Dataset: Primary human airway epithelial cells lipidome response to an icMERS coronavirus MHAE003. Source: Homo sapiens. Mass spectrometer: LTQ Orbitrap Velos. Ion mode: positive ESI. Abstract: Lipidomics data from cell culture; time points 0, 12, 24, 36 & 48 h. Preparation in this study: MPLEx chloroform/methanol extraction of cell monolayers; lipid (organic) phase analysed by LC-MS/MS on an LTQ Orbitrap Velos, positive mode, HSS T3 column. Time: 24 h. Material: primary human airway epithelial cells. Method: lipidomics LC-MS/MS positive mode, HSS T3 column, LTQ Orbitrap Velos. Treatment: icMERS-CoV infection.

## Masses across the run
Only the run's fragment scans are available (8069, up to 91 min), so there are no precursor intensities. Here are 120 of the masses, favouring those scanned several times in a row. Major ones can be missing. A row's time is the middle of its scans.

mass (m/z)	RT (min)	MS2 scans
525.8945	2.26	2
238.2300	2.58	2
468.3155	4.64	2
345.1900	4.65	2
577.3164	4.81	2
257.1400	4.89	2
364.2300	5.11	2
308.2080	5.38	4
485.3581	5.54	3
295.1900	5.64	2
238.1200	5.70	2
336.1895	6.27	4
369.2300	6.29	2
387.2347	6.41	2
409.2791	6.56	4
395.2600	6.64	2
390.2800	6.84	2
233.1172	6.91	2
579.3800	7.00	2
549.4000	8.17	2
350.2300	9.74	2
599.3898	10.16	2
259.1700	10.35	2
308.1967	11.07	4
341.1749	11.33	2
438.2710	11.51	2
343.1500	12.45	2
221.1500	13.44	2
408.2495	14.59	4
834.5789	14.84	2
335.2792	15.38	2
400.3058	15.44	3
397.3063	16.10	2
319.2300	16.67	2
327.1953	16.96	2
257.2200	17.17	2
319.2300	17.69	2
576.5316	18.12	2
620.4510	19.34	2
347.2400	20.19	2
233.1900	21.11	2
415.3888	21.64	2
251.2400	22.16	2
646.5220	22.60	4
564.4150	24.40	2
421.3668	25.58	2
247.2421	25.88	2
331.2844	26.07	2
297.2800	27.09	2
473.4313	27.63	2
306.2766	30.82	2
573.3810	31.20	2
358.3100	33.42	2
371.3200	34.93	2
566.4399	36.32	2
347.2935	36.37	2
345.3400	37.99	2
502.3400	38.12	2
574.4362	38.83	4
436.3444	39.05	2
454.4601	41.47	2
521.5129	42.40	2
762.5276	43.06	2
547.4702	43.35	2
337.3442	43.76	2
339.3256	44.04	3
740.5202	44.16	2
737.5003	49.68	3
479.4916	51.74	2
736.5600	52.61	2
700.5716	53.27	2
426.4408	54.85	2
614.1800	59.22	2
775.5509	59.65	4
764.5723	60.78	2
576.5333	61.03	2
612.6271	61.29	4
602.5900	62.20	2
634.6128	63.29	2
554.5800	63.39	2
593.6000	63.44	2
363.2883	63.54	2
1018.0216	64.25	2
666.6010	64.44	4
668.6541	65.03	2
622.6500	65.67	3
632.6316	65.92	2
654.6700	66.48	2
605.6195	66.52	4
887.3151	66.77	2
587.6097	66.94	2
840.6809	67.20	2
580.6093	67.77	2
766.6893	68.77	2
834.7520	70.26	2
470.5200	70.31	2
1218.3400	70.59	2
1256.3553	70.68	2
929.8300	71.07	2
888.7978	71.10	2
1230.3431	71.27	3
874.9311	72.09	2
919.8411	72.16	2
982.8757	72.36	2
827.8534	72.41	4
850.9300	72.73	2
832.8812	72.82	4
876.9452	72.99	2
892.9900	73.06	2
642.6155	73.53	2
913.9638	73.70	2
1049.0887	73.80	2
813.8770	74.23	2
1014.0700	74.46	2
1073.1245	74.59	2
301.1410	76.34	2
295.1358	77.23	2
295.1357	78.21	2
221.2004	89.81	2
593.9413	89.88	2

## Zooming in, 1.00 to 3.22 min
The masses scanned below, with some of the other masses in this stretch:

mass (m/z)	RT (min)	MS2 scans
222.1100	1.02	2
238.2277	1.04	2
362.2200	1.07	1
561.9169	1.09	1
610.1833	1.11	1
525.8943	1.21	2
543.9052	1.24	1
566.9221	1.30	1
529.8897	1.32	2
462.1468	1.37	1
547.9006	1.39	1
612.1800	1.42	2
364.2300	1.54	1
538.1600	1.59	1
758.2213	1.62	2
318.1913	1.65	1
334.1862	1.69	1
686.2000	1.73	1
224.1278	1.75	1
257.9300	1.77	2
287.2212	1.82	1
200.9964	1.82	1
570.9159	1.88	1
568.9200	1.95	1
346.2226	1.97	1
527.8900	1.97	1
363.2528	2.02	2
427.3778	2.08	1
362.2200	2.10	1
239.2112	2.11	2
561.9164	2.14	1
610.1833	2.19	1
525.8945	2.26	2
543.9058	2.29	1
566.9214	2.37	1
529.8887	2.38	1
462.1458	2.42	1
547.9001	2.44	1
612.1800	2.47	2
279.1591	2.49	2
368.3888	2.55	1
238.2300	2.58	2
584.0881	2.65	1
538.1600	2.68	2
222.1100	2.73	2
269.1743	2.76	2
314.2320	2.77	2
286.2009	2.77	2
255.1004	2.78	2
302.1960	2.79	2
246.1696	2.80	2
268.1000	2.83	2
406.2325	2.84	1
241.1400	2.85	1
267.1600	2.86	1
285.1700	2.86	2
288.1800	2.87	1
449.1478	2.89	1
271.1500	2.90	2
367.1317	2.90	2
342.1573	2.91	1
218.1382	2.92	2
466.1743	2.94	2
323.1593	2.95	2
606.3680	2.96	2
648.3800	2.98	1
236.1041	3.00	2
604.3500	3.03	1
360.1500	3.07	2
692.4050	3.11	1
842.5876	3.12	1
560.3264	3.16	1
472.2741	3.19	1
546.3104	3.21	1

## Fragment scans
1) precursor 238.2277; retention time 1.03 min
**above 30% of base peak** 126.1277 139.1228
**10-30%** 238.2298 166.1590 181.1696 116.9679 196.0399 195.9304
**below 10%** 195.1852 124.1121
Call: Ranked ion formulas (unconfirmed): C14H28N3+ 0.50. Top candidate: [M+H]+ of C14H27N3. If C14H28N3+: assigned product ions: 195.1852 C12H23N2+, 181.1696 C11H21N2+, 166.1590 C11H20N+, 139.1228 C8H15N2+, 126.1277 C8H16N+, 124.1121 C8H14N+. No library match.

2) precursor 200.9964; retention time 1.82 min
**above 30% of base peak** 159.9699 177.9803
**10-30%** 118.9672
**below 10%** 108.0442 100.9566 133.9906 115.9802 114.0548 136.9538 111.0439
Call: Reads as inorganic or metal-containing ion. Estimated probability 0.80.

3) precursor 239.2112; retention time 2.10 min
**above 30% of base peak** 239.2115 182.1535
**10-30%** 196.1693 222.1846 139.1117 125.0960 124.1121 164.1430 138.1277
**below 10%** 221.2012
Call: The ion is C14H27N2O+. Estimated probability 0.95.
Peak assignments: 239.2115 = precursor; 222.1846 = C14H24NO+; 221.2012 = C14H25N2+; 196.1693 = C12H22NO+; 182.1535 = C11H20NO+; 164.1430 = C11H18N+; 139.1117 = C9H15O+; 138.1277 = C9H16N+; 125.0960 = C8H13O+; 124.1121 = C8H14N+

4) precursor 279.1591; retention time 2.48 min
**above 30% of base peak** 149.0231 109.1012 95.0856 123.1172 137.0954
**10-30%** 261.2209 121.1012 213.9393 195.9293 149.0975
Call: Likely formula C16H22O4 ([M+H]+, ion C16H23O4+). Estimated probability 0.86.
Peak assignments: 149.0231 = C8H5O3+; 137.0954 = C9H13O+; 123.1172 = C9H15+; 121.1012 = C9H13+; 109.1012 = C8H13+; 95.0856 = C7H11+
Chance of each structure for C16H22O4 [M+H]+: Dibutyl phthalate, CCCCOC(=O)c1ccccc1C(=O)OCCCC (0.13); Octyl hydrogen phthalate, CCCCCCCCOC(=O)c1ccccc1C(=O)O (0.03); something else (0.84)

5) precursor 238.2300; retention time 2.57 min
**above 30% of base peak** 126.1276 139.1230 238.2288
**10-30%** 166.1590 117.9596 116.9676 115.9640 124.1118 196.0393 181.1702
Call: Formula: undetermined. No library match.

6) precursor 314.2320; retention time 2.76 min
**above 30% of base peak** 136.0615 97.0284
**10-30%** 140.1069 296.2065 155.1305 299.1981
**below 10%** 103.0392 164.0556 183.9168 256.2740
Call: Ion formula probably C17H32NO4+. This scan alone may not settle the call.

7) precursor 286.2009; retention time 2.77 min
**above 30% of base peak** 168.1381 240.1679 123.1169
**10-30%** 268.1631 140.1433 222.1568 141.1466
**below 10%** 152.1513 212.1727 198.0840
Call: The ion is C15H28NO4+. This scan alone may not settle the call. Estimated probability 0.91.
Peak assignments: 168.1381 = C10H18NO+; 140.1433 = C9H18N+; 123.1169 = C9H15+

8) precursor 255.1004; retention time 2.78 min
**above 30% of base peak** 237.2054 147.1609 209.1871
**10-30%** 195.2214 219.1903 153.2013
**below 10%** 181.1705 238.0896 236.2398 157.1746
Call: Ion formula probably C8H19N2O5S+. This scan alone may not settle the call. Some main peaks are unassigned, so the spectrum may be mixed.

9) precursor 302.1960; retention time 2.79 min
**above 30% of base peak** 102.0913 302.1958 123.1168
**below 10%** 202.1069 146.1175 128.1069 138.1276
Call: Likely formula C15H27NO5 ([M+H]+, ion C15H28NO5+). Estimated probability 0.95.
Peak assignments: 302.1958 = precursor; 202.1069 = C9H16NO4+; 146.1175 = C7H16NO2+; 138.1276 = C9H16N+; 128.1069 = C7H14NO+; 123.1168 = C9H15+; 102.0913 = C5H12NO+
Chance of each structure for C15H27NO5 [M+H]+: CC1(C)CC(OC(=O)CCC(=O)O)CC(C)(C)N1CCO (0.58); CC1(C)CC(O)CC(C)(C)N1CCOC(=O)CCC(=O)O (0.05); CCON1C(C)(C)CC(OC(=O)CCC(=O)O)CC1(C)C (0.04); CC(O)N1C(C)(C)CC(OC(=O)CCC(=O)O)CC1(C)C (0.03); something else (0.30)

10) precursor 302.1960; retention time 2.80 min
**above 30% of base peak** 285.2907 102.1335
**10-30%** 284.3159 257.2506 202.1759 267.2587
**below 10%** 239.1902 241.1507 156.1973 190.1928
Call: The ion is C15H28NO5+. This scan alone may not settle the call. Some main peaks are unassigned, so the spectrum may be mixed.

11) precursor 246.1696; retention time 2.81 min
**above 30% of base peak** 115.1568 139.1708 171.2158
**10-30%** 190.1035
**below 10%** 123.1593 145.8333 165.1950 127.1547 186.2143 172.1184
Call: Ion formula probably C12H24NO4+. This scan alone may not settle the call. Some main peaks are unassigned, so the spectrum may be mixed.

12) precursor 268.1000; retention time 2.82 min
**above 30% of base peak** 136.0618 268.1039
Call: Ion formula probably C13H18NO3S+. This scan alone may not settle the call. Some main peaks are unassigned, so the spectrum may be mixed.

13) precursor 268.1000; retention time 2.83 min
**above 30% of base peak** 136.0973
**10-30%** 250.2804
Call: Ion formula probably C13H18NO3S+. This scan alone may not settle the call. Estimated probability 0.85.
Peak assignments: 136.0973 = C5H14NO3+

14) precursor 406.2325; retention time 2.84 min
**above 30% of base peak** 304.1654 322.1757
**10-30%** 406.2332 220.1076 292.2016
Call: Ranked ion formulas (unconfirmed): C21H32N3O5+ 0.60. Top candidate: [M+H]+ of C21H31N3O5. If C21H32N3O5+: fragment formulas: 322.1757 C16H24N3O4+, 304.1654 C16H22N3O3+, 292.2016 C16H26N3O2+, 220.1076 C11H14N3O2+. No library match.

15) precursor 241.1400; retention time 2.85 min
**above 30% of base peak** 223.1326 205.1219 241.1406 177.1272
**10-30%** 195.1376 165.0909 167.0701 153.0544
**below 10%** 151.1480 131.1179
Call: Formula: undetermined. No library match.

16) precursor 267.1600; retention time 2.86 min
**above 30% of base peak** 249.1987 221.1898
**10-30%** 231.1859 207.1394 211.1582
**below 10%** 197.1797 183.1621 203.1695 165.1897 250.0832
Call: Ion formula probably C15H23O4+. This scan alone may not settle the call. Some main peaks are unassigned, so the spectrum may be mixed.

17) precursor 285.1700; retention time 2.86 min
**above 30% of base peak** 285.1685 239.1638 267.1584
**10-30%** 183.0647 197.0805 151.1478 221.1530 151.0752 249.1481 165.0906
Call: Likely formula C15H24O5 ([M+H]+, ion C15H25O5+). Estimated probability 0.95.
Peak assignments: 285.1685 = precursor; 267.1584 = C15H23O4+; 249.1481 = C15H21O3+; 239.1638 = C14H23O3+; 221.1530 = C14H21O2+; 197.0805 = C10H13O4+; 183.0647 = C9H11O4+; 165.0906 = C10H13O2+; 151.1478 = C11H19+; 151.0752 = C9H11O2+

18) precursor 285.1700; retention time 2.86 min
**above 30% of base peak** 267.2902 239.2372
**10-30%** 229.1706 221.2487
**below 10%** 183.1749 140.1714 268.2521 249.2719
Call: The ion is C15H25O5+. This scan alone may not settle the call. Some main peaks are unassigned, so the spectrum may be mixed.

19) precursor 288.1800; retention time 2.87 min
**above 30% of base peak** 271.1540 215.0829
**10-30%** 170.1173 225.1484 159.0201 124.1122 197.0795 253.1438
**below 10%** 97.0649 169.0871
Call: The ion is C14H26NO5+. Estimated probability 0.98.
Peak assignments: 271.1540 = C14H23O5+; 253.1438 = C14H21O4+; 225.1484 = C13H21O3+; 170.1173 = C9H16NO2+; 124.1122 = C8H14N+; 97.0649 = C6H9O+

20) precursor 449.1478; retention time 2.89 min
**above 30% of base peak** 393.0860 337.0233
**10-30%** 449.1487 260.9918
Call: Ion formula probably C19H31O8P2+. This scan alone may not settle the call. Estimated probability 0.71.
Peak assignments: 449.1487 = precursor; 393.0860 = C15H23O8P2+; 337.0233 = C11H15O8P2+; 260.9918 = C5H11O8P2+
Chance of each structure for C19H30O8P2 [M+H]+: CC(C)(C)c1ccc(OP2(=O)OCC3(COP(=O)(O)OC3)CO2)c(C(C)(C)C)c1 (0.32); something else (0.68)

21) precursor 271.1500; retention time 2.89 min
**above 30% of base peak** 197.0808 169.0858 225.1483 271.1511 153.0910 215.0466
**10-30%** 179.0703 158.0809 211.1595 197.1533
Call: Formula: undetermined. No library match.

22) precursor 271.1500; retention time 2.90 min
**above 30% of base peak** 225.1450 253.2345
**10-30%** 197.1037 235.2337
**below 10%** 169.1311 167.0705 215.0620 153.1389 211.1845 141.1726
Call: Losses from the precursor: CH2O2 to 225.1450. Formula: undetermined. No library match.

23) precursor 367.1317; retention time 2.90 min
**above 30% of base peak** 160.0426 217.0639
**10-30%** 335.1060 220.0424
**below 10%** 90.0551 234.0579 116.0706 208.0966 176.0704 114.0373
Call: [M+H]+ of C17H22N2O5S, probably COC(=O)C(NC(=O)Cc1ccccc1)C1NC(C(=O)O)C(C)(C)S1. Estimated probability 0.72.
Peak assignments: 335.1060 = C16H19N2O4S+; 234.0579 = C12H12NO2S+; 220.0424 = C11H10NO2S+; 208.0966 = C11H14NO3+; 176.0704 = C10H10NO2+; 160.0426 = C6H10NO2S+; 116.0706 = C5H10NO2+; 114.0373 = C5H8NS+; 90.0551 = C3H8NO2+
Chance of each structure for C17H22N2O5S [M+H]+: COC(=O)C(NC(=O)Cc1ccccc1)C1NC(C(=O)O)C(C)(C)S1 (0.72); something else (0.28)

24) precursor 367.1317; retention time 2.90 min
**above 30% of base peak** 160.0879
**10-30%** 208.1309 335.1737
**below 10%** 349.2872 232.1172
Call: [M+H]+ of C17H22N2O5S; best candidate, uncertain: COC(=O)C(NC(=O)Cc1ccccc1)C1NC(C(=O)O)C(C)(C)S1. This scan alone may not settle the call. Estimated probability 0.67.
Peak assignments: 232.1172 = C10H18NO5+; 160.0879 = C11H12O+•
Chance of each structure for C17H22N2O5S [M+H]+: COC(=O)C(NC(=O)Cc1ccccc1)C1NC(C(=O)O)C(C)(C)S1 (0.67); something else (0.33)

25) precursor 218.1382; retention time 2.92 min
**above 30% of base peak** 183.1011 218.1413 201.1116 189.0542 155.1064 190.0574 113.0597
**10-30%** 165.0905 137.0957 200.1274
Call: Losses from the precursor: NH3 to 201.1116, H2O to 200.1274, H2O + NH3 to 183.1011. Formula: undetermined. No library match.

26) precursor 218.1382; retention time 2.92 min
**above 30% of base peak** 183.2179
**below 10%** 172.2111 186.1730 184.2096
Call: Ion formula probably C10H20NO4+. Some main peaks are unassigned, so the spectrum may be mixed.

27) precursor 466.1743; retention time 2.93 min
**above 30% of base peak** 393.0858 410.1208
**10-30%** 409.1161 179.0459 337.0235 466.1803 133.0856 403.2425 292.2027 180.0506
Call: Ion formula probably C19H34NO8P2+. This ion alone may not settle the call. Estimated probability 0.56.
Peak assignments: 466.1803 = precursor; 409.1161 = C16H27O8P2+; 393.0858 = C15H23O8P2+; 337.0235 = C11H15O8P2+; 292.2027 = C14H31NO3P+; 179.0459 = C6H12O4P+; 133.0856 = C6H13O3+

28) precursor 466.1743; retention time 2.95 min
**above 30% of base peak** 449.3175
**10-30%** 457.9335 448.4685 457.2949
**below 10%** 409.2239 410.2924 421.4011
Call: Ion formula probably C19H34NO8P2+. This ion alone may not settle the call. Some main peaks are unassigned, so the spectrum may be mixed.

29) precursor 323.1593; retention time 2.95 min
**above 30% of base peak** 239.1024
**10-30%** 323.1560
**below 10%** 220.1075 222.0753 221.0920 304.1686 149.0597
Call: Ranked ion formulas (unconfirmed): C16H23N2O5+ 0.22. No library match.

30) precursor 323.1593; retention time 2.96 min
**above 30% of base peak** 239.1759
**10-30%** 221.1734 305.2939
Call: Ranked ion formulas (unconfirmed): C14H28O6P+ 0.09. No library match.

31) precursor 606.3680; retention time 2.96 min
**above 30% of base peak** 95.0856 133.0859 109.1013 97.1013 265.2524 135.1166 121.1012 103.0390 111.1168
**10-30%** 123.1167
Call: Small ions: 135.1166 C10H15+, 123.1167 C9H15+, 121.1012 C9H13+, 111.1168 C8H15+, 109.1013 C8H13+, 103.0390 C4H7O3+, 97.1013 C7H13+, 95.0856 C7H11+. Formula: undetermined. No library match.

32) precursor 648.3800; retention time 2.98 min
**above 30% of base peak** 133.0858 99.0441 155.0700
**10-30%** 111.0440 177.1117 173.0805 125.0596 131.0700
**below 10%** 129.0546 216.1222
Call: Likely formula C28H54O15 ([M+NH4]+, ion C28H58NO15+). Estimated probability 0.77.
Peak assignments: 216.1222 = C10H18NO4+; 177.1117 = C8H17O4+; 173.0805 = C8H13O4+; 155.0700 = C8H11O3+; 133.0858 = C6H13O3+; 131.0700 = C6H11O3+; 129.0546 = C6H9O3+; 125.0596 = C7H9O2+; 111.0440 = C6H7O2+; 99.0441 = C5H7O2+

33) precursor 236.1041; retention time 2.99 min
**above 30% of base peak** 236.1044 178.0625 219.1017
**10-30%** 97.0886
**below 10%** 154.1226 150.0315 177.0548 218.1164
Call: Ranked ion formulas (unconfirmed): C9H19NO4P+ 0.17; C14H15NNaO+ 0.11. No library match.

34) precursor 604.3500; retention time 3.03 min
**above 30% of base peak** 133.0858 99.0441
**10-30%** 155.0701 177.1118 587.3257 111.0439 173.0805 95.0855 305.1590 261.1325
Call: Likely formula C26H50O14 ([M+NH4]+, ion C26H54NO14+). Estimated probability 0.76.
Peak assignments: 587.3257 = C26H51O14+; 305.1590 = C14H25O7+; 261.1325 = C12H21O6+; 177.1118 = C8H17O4+; 173.0805 = C8H13O4+; 155.0701 = C8H11O3+; 133.0858 = C6H13O3+; 111.0439 = C6H7O2+; 99.0441 = C5H7O2+; 95.0855 = C7H11+

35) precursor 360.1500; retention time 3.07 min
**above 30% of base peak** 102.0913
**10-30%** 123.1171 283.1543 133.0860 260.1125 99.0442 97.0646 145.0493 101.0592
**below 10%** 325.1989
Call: Small ions: 123.1171 C9H15+. Ranked ion formulas (unconfirmed): C12H26NO11+ 0.20. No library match.

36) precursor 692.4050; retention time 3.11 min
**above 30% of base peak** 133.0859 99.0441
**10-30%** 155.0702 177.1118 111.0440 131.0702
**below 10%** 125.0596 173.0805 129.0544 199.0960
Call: Ion formula probably C30H62NO16+. Estimated probability 0.52.
Peak assignments: 199.0960 = C10H15O4+; 177.1118 = C8H17O4+; 173.0805 = C8H13O4+; 155.0702 = C8H11O3+; 133.0859 = C6H13O3+; 131.0702 = C6H11O3+; 129.0544 = C6H9O3+; 125.0596 = C7H9O2+; 111.0440 = C6H7O2+; 99.0441 = C5H7O2+

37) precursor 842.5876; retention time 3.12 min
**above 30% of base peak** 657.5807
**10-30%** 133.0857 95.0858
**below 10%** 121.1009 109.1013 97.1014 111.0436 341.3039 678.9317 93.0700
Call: Fragments are those of a phosphatidylserine. Mass fits PS 40:3, C46H84NO10P, as [M+H]+.
Peak assignments: 657.5807 = C43H77O4+; 341.3039 = C21H41O3+; 121.1009 = C9H13+; 111.0436 = C6H7O2+; 109.1013 = C8H13+; 97.1014 = C7H13+; 95.0858 = C7H11+; 93.0700 = C7H9+

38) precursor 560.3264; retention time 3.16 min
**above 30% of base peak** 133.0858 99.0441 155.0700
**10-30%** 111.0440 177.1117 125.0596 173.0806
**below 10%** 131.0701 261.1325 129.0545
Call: Likely formula C24H46O13 ([M+NH4]+, ion C24H50NO13+). Estimated probability 0.81.
Peak assignments: 261.1325 = C12H21O6+; 177.1117 = C8H17O4+; 173.0806 = C8H13O4+; 155.0700 = C8H11O3+; 133.0858 = C6H13O3+; 131.0701 = C6H11O3+; 129.0545 = C6H9O3+; 125.0596 = C7H9O2+; 111.0440 = C6H7O2+; 99.0441 = C5H7O2+

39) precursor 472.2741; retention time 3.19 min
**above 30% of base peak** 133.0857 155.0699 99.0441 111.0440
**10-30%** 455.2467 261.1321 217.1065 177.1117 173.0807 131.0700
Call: Likely formula C20H38O11 ([M+NH4]+, ion C20H42NO11+). Estimated probability 0.80.
Peak assignments: 455.2467 = C20H39O11+; 217.1065 = C10H17O5+; 177.1117 = C8H17O4+; 173.0807 = C8H13O4+; 155.0699 = C8H11O3+; 133.0857 = C6H13O3+; 131.0700 = C6H11O3+; 111.0440 = C6H7O2+; 99.0441 = C5H7O2+

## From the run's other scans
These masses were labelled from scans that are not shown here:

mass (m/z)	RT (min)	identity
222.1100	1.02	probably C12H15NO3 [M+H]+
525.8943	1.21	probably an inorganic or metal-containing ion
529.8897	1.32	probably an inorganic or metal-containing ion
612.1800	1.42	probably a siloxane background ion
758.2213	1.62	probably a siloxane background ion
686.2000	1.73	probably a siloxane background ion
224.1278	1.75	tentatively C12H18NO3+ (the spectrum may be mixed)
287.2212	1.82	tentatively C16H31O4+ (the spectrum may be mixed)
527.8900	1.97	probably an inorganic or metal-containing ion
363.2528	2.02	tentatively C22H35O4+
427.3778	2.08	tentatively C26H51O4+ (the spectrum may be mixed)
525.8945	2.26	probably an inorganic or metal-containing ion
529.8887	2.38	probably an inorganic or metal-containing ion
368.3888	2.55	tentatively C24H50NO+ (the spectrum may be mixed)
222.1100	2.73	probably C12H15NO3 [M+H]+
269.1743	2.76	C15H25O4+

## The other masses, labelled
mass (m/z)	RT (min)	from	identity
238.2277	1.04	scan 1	not assigned
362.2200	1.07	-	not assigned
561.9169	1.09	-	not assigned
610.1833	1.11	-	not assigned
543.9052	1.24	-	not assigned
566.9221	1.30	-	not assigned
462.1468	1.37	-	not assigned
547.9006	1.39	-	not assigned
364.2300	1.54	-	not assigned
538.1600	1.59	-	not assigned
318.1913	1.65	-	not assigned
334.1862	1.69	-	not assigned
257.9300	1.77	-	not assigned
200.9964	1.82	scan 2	probably an inorganic or metal-containing ion
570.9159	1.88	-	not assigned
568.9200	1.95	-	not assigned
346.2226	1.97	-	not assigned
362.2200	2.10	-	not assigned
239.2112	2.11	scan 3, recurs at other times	C14H27N2O+ (perhaps background, or a peak's tail)
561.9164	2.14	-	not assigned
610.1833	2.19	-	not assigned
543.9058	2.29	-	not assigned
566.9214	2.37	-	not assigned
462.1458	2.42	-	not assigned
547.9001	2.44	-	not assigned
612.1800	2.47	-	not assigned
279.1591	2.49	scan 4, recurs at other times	probably C16H22O4 [M+H]+ (perhaps background, or a peak's tail)
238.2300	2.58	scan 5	not assigned
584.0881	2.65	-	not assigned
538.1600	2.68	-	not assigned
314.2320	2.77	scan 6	tentatively C17H32NO4+
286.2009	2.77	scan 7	probably C15H28NO4+
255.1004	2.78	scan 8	tentatively C8H19N2O5S+ (the spectrum may be mixed)
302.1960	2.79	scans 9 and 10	probably C15H27NO5 [M+H]+
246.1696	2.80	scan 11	tentatively C12H24NO4+ (the spectrum may be mixed)
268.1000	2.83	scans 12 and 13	tentatively C13H18NO3S+ (the spectrum may be mixed)
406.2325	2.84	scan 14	not assigned
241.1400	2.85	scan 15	not assigned
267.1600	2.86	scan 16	tentatively C15H23O4+ (the spectrum may be mixed)
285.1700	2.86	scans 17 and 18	probably C15H24O5 [M+H]+
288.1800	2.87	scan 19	C14H26NO5+
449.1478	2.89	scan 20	tentatively C19H31O8P2+
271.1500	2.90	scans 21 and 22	not assigned
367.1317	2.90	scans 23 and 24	likely COC(=O)C(NC(=O)Cc1ccccc1)C1NC(C(=O)O)C(C)(C)S1, C17H22N2O5S [M+H]+
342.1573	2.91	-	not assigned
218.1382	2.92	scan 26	tentatively C10H20NO4+ (the spectrum may be mixed)
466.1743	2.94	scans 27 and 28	tentatively C19H34NO8P2+
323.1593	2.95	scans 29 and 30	not assigned
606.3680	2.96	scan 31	not assigned
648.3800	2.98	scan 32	probably C28H54O15 [M+NH4]+
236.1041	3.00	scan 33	not assigned
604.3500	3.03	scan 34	probably C26H50O14 [M+NH4]+
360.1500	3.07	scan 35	not assigned
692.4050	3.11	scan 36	tentatively C30H62NO16+
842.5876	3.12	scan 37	PS 40:3, C46H84NO10P [M+H]+
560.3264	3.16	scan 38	probably C24H46O13 [M+NH4]+
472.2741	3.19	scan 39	probably C20H38O11 [M+NH4]+
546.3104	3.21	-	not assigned